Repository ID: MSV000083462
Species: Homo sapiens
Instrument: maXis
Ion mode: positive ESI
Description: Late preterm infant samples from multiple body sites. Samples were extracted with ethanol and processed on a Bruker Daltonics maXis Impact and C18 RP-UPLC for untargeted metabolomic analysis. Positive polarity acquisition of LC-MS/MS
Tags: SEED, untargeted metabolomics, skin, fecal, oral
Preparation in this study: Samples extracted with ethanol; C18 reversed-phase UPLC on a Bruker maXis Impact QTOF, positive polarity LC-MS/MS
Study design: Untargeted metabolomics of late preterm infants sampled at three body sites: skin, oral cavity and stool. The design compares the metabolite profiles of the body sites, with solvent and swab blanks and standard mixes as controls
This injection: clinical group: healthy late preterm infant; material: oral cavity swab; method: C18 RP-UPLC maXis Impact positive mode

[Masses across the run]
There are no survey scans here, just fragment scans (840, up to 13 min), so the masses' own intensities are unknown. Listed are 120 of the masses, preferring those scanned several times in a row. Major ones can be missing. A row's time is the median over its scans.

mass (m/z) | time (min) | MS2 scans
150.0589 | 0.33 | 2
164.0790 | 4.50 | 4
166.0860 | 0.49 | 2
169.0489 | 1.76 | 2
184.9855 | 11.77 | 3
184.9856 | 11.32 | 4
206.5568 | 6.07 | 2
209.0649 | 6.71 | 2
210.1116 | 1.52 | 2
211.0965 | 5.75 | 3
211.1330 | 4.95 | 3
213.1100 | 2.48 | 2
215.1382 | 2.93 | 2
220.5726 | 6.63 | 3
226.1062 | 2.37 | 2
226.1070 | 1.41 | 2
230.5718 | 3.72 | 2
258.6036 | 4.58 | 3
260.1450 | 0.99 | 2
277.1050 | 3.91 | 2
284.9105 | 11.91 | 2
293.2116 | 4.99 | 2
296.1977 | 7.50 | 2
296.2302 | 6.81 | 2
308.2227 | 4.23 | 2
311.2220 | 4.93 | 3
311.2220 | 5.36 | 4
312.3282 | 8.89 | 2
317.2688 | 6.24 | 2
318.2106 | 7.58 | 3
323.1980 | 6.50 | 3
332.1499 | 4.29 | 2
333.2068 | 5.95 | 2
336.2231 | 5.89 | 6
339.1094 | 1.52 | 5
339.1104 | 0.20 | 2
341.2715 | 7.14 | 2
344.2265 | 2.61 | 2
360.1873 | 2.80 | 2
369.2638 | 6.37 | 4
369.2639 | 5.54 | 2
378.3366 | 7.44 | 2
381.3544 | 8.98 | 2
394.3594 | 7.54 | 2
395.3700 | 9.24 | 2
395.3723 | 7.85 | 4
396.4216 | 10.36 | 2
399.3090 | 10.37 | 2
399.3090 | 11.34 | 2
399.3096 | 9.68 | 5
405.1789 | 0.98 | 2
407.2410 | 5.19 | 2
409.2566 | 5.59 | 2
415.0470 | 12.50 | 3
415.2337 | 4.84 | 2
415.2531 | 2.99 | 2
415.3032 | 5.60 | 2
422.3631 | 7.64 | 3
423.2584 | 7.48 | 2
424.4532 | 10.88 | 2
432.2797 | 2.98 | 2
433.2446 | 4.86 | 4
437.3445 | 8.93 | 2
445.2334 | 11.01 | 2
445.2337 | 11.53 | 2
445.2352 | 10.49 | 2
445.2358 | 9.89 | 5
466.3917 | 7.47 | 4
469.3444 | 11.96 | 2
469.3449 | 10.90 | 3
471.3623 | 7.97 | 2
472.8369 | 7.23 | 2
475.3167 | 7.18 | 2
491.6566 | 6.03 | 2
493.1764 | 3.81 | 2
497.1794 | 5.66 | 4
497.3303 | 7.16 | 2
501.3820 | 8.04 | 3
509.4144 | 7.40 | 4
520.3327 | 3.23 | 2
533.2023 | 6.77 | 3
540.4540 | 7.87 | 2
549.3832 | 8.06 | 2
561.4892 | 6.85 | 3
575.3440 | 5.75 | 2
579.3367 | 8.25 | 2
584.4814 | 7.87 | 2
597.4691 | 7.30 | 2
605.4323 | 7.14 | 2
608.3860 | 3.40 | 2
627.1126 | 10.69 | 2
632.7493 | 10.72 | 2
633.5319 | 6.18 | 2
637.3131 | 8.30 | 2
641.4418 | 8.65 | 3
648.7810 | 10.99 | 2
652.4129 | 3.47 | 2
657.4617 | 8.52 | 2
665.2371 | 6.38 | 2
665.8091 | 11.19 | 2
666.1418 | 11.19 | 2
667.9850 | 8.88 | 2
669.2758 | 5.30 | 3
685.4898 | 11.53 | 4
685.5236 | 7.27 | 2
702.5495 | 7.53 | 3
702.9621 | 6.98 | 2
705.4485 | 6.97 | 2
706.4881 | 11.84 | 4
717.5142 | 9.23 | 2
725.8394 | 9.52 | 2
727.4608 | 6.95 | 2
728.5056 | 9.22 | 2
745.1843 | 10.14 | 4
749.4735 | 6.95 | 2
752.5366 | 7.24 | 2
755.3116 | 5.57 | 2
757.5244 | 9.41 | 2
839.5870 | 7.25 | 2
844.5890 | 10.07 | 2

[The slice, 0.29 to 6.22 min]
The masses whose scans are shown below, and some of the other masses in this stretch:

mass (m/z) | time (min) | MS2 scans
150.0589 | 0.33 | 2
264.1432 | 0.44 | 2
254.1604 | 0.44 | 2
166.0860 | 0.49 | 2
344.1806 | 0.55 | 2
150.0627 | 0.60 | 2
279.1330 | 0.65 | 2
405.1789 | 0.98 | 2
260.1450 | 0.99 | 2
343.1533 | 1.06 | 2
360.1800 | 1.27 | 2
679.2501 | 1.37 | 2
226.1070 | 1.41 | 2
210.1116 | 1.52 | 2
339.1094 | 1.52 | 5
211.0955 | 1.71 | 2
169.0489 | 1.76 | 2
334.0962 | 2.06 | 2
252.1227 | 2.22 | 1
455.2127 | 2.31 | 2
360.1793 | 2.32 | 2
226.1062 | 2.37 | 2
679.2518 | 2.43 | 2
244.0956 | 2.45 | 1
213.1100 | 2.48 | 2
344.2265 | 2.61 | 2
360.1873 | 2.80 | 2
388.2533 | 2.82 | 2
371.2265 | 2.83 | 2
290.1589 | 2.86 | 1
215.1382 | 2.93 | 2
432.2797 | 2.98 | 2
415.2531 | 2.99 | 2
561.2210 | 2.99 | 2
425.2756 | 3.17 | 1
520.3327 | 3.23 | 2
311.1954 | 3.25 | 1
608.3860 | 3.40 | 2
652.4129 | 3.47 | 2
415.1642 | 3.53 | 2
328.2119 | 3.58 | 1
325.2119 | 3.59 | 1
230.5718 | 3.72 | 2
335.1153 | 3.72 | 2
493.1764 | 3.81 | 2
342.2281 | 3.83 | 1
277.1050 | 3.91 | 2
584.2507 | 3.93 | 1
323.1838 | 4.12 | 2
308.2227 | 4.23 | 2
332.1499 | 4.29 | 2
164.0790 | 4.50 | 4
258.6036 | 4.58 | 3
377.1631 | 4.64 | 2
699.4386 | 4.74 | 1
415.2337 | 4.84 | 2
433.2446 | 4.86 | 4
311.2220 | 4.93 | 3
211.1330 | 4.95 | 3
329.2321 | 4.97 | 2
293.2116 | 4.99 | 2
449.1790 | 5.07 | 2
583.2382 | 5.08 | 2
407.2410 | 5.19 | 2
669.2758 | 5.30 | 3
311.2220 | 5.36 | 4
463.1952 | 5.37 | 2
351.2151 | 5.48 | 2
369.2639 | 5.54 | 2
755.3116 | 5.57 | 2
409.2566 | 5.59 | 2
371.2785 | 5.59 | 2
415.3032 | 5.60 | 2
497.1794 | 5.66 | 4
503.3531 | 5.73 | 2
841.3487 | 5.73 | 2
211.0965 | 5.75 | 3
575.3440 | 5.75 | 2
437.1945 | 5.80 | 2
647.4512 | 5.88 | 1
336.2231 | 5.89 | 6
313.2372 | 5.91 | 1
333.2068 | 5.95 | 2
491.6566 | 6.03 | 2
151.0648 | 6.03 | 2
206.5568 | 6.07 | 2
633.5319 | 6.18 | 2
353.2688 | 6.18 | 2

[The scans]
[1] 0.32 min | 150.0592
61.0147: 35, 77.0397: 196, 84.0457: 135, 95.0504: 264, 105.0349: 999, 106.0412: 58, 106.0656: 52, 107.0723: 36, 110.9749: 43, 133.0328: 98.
The ion is C5H12NO2S+. A better scan would help confirm this. Some main peaks are unassigned, so the spectrum may be mixed.

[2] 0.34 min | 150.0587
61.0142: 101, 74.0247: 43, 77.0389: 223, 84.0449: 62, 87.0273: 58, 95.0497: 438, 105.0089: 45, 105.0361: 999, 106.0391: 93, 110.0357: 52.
The ion is C5H12NO2S+.

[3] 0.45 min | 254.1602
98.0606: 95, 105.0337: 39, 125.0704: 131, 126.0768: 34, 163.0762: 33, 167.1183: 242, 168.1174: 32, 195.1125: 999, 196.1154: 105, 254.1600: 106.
[M+H]+ of C11H19N5O2; a weak lead is Verpacamide A, NC(N)=NCCCC1NC(=O)C2CCCN2C1=O or something close to it. Likely class: Carboxylic acids and derivatives.

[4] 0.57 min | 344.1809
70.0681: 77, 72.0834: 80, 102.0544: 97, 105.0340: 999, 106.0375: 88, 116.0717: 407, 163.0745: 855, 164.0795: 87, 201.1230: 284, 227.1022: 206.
C15H26N3O6+; most likely C15H25N3O6 as [M+H]+. No structure assigned. Likely class: Carboxylic acids and derivatives.
Candidates for C15H25N3O6 [M+H]+, with the chance of each: Glu-Val-Pro, CC(C)C(NC(=O)C(N)CCC(=O)O)C(=O)N1CCCC1C(=O)O (0.48); none of these (0.52)

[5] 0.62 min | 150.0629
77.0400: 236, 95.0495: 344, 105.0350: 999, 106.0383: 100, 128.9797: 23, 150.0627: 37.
The ion is C9H9O2+. What was isolated is the M+1 isotope of that ion.

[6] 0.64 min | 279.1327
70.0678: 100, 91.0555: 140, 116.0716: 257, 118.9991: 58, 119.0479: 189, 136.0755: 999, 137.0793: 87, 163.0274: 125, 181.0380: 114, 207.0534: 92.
[M+H]+ of C14H18N2O4; a weak lead is tyrosyl-proline, NC(Cc1ccc(O)cc1)C(=O)N1CCCC1C(=O)O or something close to it. Likely class: Carboxylic acids and derivatives.

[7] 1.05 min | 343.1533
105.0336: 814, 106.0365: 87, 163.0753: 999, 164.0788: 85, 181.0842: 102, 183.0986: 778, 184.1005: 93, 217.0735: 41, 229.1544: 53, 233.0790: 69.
[M+H]+ of C20H22O5; a weak lead is Di(propylene glycol) dibenzoate, CC(COCC(C)OC(=O)c1ccccc1)OC(=O)c1ccccc1 or something close to it.
Candidates for C20H22O5 [M+H]+, with the chance of each: Di(propylene glycol) dibenzoate, CC(COCC(C)OC(=O)c1ccccc1)OC(=O)c1ccccc1 (0.31); 2-(2-benzoyloxypropoxy)propyl benzoate, CC(COC(=O)c1ccccc1)OCC(C)OC(=O)c1ccccc1 (0.20); 3-(3-benzoyloxypropoxy)propyl benzoate, O=C(OCCCOCCCOC(=O)c1ccccc1)c1ccccc1 (0.10); 3-(2-benzoyloxypropoxy)propyl benzoate, CC(COCCCOC(=O)c1ccccc1)OC(=O)c1ccccc1 (0.04); none of these (0.35)

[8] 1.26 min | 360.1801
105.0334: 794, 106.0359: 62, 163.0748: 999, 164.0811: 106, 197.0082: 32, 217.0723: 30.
[M+NH4]+ of C20H22O5; best candidate, uncertain: Di(propylene glycol) dibenzoate, CC(COCC(C)OC(=O)c1ccccc1)OC(=O)c1ccccc1. Likely class: Benzene and substituted derivatives.
Candidates for C20H22O5 [M+NH4]+, with the chance of each: Di(propylene glycol) dibenzoate, CC(COCC(C)OC(=O)c1ccccc1)OC(=O)c1ccccc1 (0.63); 2-(2-benzoyloxypropoxy)propyl benzoate, CC(COC(=O)c1ccccc1)OCC(C)OC(=O)c1ccccc1 (0.14); 2-(1-benzoyloxypropan-2-yloxy)propyl benzoate, CC(COC(=O)c1ccccc1)OC(C)COC(=O)c1ccccc1 (0.06); 3-(3-benzoyloxypropoxy)propyl benzoate, O=C(OCCCOCCCOC(=O)c1ccccc1)c1ccccc1 (0.04); none of these (0.13)

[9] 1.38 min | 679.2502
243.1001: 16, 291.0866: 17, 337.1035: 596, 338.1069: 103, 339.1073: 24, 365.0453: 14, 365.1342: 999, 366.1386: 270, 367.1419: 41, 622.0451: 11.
Candidate ion formulas, none certain: C40H39O10+ 0.10. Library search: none.

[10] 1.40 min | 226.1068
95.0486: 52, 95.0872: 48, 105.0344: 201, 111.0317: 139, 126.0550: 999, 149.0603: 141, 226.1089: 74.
Ion formula probably C11H16NO4+.
Candidates for C11H15NO4 [M+H]+, with the chance of each: (4-methoxy-3-pyridinyl) 2-methylpropyl carbonate, COc1ccncc1OC(=O)OCC(C)C (0.09); Cc1c(O)c(=O)ccn1C1CCC(CO)O1 (0.05); (4-methoxy-3-pyridinyl)oxymethyl 2-methylpropanoate, COc1ccncc1OCOC(=O)C(C)C (0.03); none of these (0.83)

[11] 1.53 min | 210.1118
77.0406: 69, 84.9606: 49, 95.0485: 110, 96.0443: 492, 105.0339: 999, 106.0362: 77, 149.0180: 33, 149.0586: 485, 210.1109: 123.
C11H16NO3+; most likely C11H15NO3 as [M+H]+. No structure assigned. Likely class: Benzene and substituted derivatives.
Candidates for C11H15NO3 [M+H]+, with the chance of each: N,N-bis(2-hydroxyethyl)benzamide, O=C(c1ccccc1)N(CCO)CCO (0.18); none of these (0.82)

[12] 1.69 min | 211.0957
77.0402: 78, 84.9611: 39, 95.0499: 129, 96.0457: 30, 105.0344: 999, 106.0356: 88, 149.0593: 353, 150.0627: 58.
Likely 2-(2-Hydroxyethoxy)ethyl benzoate, O=C(OCCOCCO)c1ccccc1 (C11H14O4, [M+H]+). Likely class: Benzene and substituted derivatives.
Candidates for C11H14O4 [M+H]+, with the chance of each: 2-(2-Hydroxyethoxy)ethyl benzoate, O=C(OCCOCCO)c1ccccc1 (0.74); none of these (0.26)

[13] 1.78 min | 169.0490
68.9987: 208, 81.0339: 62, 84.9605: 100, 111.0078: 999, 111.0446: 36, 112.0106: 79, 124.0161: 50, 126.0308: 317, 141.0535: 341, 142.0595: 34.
Mass differences fit CO to 141.0535. [M+H]+ of C8H8O4; best candidate, uncertain: 2,6-Dimethoxyquinone, COC1=CC(=O)C=C(OC)C1=O. Likely class: Organooxygen compounds.
Candidates for C8H8O4 [M+H]+, with the chance of each: 2,6-Dimethoxyquinone, COC1=CC(=O)C=C(OC)C1=O (0.60); 2,5-Dimethoxy-1,4-benzoquinone, COC1=CC(=O)C(OC)=CC1=O (0.14); 4,5-dimethoxycyclohexa-3,5-diene-1,2-dione, COC1=CC(=O)C(=O)C=C1OC (0.05); 3,5-dimethoxycyclohexa-3,5-diene-1,2-dione, COC1=CC(=O)C(=O)C(OC)=C1 (0.04); none of these (0.17)

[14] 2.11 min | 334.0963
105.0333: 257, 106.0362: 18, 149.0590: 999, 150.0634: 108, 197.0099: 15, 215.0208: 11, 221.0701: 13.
No formula scored well. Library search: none.

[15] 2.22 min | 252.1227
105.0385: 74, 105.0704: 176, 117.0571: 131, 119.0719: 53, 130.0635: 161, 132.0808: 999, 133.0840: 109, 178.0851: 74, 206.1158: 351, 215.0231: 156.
C13H18NO4+; most likely C13H17NO4 as [M+H]+. No structure assigned. Likely class: Carboxylic acids and derivatives.
Candidates for C13H17NO4 [M+H]+, with the chance of each: 2-[(2-ethoxy-2-oxoethyl)amino]-3-phenylpropanoic acid, CCOC(=O)CNC(Cc1ccccc1)C(=O)O (0.21); none of these (0.79)

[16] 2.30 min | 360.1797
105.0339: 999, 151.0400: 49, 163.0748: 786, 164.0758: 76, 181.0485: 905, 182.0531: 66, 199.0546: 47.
[M+NH4]+ of C20H22O5; best candidate, uncertain: Di(propylene glycol) dibenzoate, CC(COCC(C)OC(=O)c1ccccc1)OC(=O)c1ccccc1.
Candidates for C20H22O5 [M+NH4]+, with the chance of each: Di(propylene glycol) dibenzoate, CC(COCC(C)OC(=O)c1ccccc1)OC(=O)c1ccccc1 (0.60); 3-(3-benzoyloxypropoxy)propyl benzoate, O=C(OCCCOCCCOC(=O)c1ccccc1)c1ccccc1 (0.11); 2-(2-benzoyloxypropoxy)propyl benzoate, CC(COC(=O)c1ccccc1)OCC(C)OC(=O)c1ccccc1 (0.11); none of these (0.18)

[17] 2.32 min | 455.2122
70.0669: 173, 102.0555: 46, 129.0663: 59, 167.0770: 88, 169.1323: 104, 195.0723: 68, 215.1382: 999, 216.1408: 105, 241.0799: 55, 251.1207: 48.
C20H31N4O8+; most likely C20H30N4O8 as [M+H]+. No structure assigned. Likely class: Polypeptides.
Candidates for C20H30N4O8 [M+H]+, with the chance of each: CC(C)C(NC(=O)C1CCCN1C(=O)C(CCC(=O)O)NC(=O)C1CCC(=O)N1)C(=O)O (in silico) (0.22); none of these (0.78)

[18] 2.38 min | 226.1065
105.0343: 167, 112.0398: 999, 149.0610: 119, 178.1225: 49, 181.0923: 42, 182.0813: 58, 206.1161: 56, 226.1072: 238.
Ion formula probably C11H16NO4+.

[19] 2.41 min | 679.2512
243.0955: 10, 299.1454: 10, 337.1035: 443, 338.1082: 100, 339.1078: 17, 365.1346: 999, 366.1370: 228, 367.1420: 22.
Candidate ion formulas, none certain: C33H44O13P+ 0.17. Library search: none.

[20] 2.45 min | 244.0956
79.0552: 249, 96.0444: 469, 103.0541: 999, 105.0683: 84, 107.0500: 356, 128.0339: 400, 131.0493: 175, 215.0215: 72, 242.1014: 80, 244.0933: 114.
C14H14NO3+; most likely C14H13NO3 as [M+H]+. No structure assigned.

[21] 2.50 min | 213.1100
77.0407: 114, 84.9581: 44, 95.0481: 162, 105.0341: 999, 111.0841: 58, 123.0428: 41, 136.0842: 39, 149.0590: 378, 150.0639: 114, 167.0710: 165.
C11H17O4+; most likely C11H16O4 as [M+H]+. No structure assigned. A better scan would help confirm this.
Candidates for C11H16O4 [M+H]+, with the chance of each: 4-(3-hydroxypropyl)-2,6-dimethoxyphenol, COc1cc(CCCO)cc(OC)c1O (0.09); 2-[2-hydroxyethoxy(phenyl)methoxy]ethanol, OCCOC(OCCO)c1ccccc1 (0.03); none of these (0.88)

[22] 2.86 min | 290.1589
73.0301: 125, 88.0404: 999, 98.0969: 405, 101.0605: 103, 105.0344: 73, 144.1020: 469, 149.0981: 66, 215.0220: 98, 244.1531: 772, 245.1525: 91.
C13H24NO6+; most likely C13H23NO6 as [M+H]+. No structure assigned. Likely class: Carboxylic acids and derivatives.

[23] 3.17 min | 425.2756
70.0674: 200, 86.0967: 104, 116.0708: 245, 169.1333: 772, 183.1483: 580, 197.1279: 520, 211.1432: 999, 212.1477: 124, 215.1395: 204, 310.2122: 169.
C21H37N4O5+; most likely C21H36N4O5 as [M+H]+. No structure assigned.
Candidates for C21H36N4O5 [M+H]+, with the chance of each: CC(C)CC(N)C(=O)N1CCCC1C(=O)NC(C(=O)N1CCCC1C(=O)O)C(C)C (in silico) (0.14); CCC(C)C(N)C(=O)N1CCCC1C(=O)NC(C(=O)N1CCCC1C(=O)O)C(C)C (in silico) (0.04); none of these (0.82)

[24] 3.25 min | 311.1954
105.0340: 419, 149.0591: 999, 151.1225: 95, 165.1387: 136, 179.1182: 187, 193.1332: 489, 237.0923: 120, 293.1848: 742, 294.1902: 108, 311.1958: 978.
C16H27N2O4+; most likely C16H26N2O4 as [M+H]+. No structure assigned.

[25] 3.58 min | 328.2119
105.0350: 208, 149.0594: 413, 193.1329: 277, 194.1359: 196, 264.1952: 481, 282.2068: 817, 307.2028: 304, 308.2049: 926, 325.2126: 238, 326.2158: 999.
Mass differences fit CH2O2 to 282.2068, CH2O2 + H2O to 264.1952. Ion formula probably C17H30NO5+. Some main peaks are unassigned, so the spectrum may be mixed.

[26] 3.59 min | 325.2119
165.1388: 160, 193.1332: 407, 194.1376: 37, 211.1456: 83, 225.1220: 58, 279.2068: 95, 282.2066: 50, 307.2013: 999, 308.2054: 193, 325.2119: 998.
C17H29N2O4+; most likely C17H28N2O4 as [M+H]+. No structure assigned.

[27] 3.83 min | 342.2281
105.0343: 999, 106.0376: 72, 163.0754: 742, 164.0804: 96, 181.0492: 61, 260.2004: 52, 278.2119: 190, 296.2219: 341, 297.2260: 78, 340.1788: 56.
Mass differences fit CH2O2 to 296.2219, CH2O2 + H2O to 278.2119. Ion formula probably C18H32NO5+.

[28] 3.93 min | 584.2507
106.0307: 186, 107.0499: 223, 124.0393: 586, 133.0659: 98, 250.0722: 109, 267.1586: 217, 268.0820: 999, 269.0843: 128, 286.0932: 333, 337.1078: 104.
C31H38NO10+; most likely C31H37NO10 as [M+H]+. No structure assigned.
Candidates for C31H37NO10 [M+H]+, with the chance of each: O=C(OCC1OC(OC(CCc2ccc(O)cc2)CC(O)CCc2ccc(O)cc2)C(O)C(O)C1O)c1cccnc1 (in silico) (0.20); none of these (0.80)

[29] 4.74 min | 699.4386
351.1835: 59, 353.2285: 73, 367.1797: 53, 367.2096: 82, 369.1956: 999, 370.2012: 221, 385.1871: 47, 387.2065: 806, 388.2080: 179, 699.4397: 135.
No formula scored well. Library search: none.

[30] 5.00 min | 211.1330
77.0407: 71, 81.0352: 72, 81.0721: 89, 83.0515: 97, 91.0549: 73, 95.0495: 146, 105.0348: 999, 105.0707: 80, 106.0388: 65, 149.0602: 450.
The ion is C12H19O3+.

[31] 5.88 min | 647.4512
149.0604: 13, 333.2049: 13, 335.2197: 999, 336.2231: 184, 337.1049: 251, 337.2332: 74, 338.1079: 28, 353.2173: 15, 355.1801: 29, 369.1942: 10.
The ion is C36H64NaO8+.

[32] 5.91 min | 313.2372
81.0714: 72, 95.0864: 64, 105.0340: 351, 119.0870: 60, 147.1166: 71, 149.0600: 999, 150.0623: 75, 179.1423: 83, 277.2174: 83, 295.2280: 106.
C18H33O4+; most likely C18H32O4 as [M+H]+. No structure assigned.

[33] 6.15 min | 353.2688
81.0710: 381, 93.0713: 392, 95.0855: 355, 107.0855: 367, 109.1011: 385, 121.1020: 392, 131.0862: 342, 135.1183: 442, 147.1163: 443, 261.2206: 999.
C21H37O4+; most likely C21H36O4 as [M+H]+. No structure assigned. Likely class: Fatty Acyls.

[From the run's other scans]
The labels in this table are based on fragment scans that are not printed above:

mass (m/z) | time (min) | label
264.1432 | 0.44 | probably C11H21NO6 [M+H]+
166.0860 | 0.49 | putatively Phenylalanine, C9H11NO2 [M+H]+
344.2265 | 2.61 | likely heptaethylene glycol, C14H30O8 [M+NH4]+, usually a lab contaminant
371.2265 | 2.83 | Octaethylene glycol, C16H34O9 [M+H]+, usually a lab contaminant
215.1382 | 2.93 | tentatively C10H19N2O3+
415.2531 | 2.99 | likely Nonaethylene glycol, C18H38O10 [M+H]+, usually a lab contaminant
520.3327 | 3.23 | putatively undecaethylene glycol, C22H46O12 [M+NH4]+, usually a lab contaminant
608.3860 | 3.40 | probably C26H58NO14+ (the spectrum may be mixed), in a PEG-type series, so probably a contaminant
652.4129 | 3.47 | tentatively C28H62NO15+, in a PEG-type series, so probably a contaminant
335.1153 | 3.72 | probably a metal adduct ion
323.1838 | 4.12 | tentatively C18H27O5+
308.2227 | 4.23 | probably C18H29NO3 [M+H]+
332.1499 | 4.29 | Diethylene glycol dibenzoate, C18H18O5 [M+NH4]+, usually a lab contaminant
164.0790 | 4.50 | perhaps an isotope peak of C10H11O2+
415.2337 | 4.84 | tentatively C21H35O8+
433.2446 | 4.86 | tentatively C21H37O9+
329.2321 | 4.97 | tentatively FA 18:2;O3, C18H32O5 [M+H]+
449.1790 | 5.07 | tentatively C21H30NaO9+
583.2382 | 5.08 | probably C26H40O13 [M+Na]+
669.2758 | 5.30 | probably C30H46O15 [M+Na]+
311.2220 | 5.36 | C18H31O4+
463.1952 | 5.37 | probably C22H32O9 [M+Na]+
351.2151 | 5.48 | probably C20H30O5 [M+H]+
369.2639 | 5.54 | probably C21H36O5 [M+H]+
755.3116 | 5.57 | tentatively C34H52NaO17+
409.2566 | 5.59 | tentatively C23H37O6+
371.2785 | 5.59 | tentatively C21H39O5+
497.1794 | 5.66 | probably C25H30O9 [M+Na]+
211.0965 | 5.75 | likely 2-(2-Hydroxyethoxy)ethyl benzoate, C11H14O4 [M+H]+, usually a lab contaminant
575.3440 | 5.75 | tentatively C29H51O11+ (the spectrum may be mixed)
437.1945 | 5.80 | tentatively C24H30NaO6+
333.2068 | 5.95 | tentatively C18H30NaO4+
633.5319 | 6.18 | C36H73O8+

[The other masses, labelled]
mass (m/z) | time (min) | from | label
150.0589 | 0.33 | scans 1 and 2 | probably C5H12NO2S+ (the spectrum may be mixed)
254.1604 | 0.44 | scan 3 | tentatively Verpacamide A or an isomer, C11H19N5O2 [M+H]+
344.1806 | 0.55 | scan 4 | probably C15H25N3O6 [M+H]+
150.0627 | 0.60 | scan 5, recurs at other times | perhaps an isotope peak of C9H9O2+ (perhaps background, or a peak's tail)
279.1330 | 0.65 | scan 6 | tentatively tyrosyl-proline or an isomer, C14H18N2O4 [M+H]+
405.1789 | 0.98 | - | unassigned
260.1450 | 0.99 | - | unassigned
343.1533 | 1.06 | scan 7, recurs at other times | tentatively Di(propylene glycol) dibenzoate or an isomer, C20H22O5 [M+H]+, usually a lab contaminant (perhaps background, or a peak's tail)
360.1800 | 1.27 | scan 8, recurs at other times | tentatively Di(propylene glycol) dibenzoate, C20H22O5 [M+NH4]+, usually a lab contaminant (perhaps background, or a peak's tail)
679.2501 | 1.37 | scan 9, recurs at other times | unassigned (perhaps background, or a peak's tail)
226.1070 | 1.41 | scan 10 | tentatively C11H16NO4+
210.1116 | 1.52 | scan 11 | probably C11H15NO3 [M+H]+
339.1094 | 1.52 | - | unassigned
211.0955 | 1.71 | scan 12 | likely 2-(2-Hydroxyethoxy)ethyl benzoate, C11H14O4 [M+H]+, usually a lab contaminant
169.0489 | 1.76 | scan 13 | tentatively 2,6-Dimethoxyquinone, C8H8O4 [M+H]+
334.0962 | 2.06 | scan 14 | unassigned
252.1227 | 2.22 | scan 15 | probably C13H17NO4 [M+H]+
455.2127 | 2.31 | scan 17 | probably C20H30N4O8 [M+H]+
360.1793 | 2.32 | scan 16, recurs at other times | tentatively Di(propylene glycol) dibenzoate, C20H22O5 [M+NH4]+, usually a lab contaminant (perhaps background, or a peak's tail)
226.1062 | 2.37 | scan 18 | tentatively C11H16NO4+
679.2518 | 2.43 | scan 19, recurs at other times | unassigned (perhaps background, or a peak's tail)
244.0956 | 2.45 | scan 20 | probably C14H13NO3 [M+H]+
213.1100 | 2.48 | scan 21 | probably C11H16O4 [M+H]+
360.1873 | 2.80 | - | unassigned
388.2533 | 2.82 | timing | probably [M+NH4]+ of the molecule that gives 371.2265 (Octaethylene glycol), usually a lab contaminant
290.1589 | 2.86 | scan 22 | probably C13H23NO6 [M+H]+
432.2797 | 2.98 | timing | probably [M+NH4]+ of the molecule that gives 415.2531 (likely Nonaethylene glycol), usually a lab contaminant
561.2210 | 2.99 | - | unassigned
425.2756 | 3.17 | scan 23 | probably C21H36N4O5 [M+H]+
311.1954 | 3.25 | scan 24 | probably C16H26N2O4 [M+H]+
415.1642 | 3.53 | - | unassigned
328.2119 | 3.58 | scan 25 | tentatively C17H30NO5+ (the spectrum may be mixed)
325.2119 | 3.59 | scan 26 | probably C17H28N2O4 [M+H]+
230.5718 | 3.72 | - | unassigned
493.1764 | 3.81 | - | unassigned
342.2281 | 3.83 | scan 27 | tentatively C18H32NO5+
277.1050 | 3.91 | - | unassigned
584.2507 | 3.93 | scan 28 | probably C31H37NO10 [M+H]+
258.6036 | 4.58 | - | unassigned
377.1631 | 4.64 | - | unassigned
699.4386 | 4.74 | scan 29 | unassigned
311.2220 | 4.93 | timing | probably [M+H-H2O]+ of the molecule that gives 329.2321 (tentatively FA 18:2;O3)
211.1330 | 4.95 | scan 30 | C12H19O3+
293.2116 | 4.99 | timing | probably [M+H-2H2O]+ of the molecule that gives 329.2321 (tentatively FA 18:2;O3)
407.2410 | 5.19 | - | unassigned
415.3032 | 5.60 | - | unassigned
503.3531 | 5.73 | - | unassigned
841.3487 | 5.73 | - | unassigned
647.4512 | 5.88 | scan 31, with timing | probably [2M+Na]+ of the molecule that gives 313.2372 (C18H32O4)
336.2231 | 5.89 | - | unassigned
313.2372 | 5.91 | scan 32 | probably C18H32O4 [M+H]+
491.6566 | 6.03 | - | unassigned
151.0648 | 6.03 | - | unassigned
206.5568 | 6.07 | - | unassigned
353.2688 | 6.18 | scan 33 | probably C21H36O4 [M+H]+

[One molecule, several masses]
- At 2.83 min, 2 masses probably come from one molecule, Octaethylene glycol (C16H34O9), usually a lab contaminant: 371.2265 [M+H]+ and 388.2533 [M+NH4]+.
- At 2.99 min, 2 masses probably come from one molecule, likely Nonaethylene glycol (C18H38O10), usually a lab contaminant: 415.2531 [M+H]+ and 432.2797 [M+NH4]+.
- At 4.97 min, 3 masses probably come from one molecule, tentatively FA 18:2;O3 (C18H32O5): 329.2321 [M+H]+, 311.2220 [M+H-H2O]+ and 293.2116 [M+H-2H2O]+.
- At 5.91 min, 2 masses probably come from one molecule, C18H32O4: 313.2372 [M+H]+ and 647.4512 [2M+Na]+.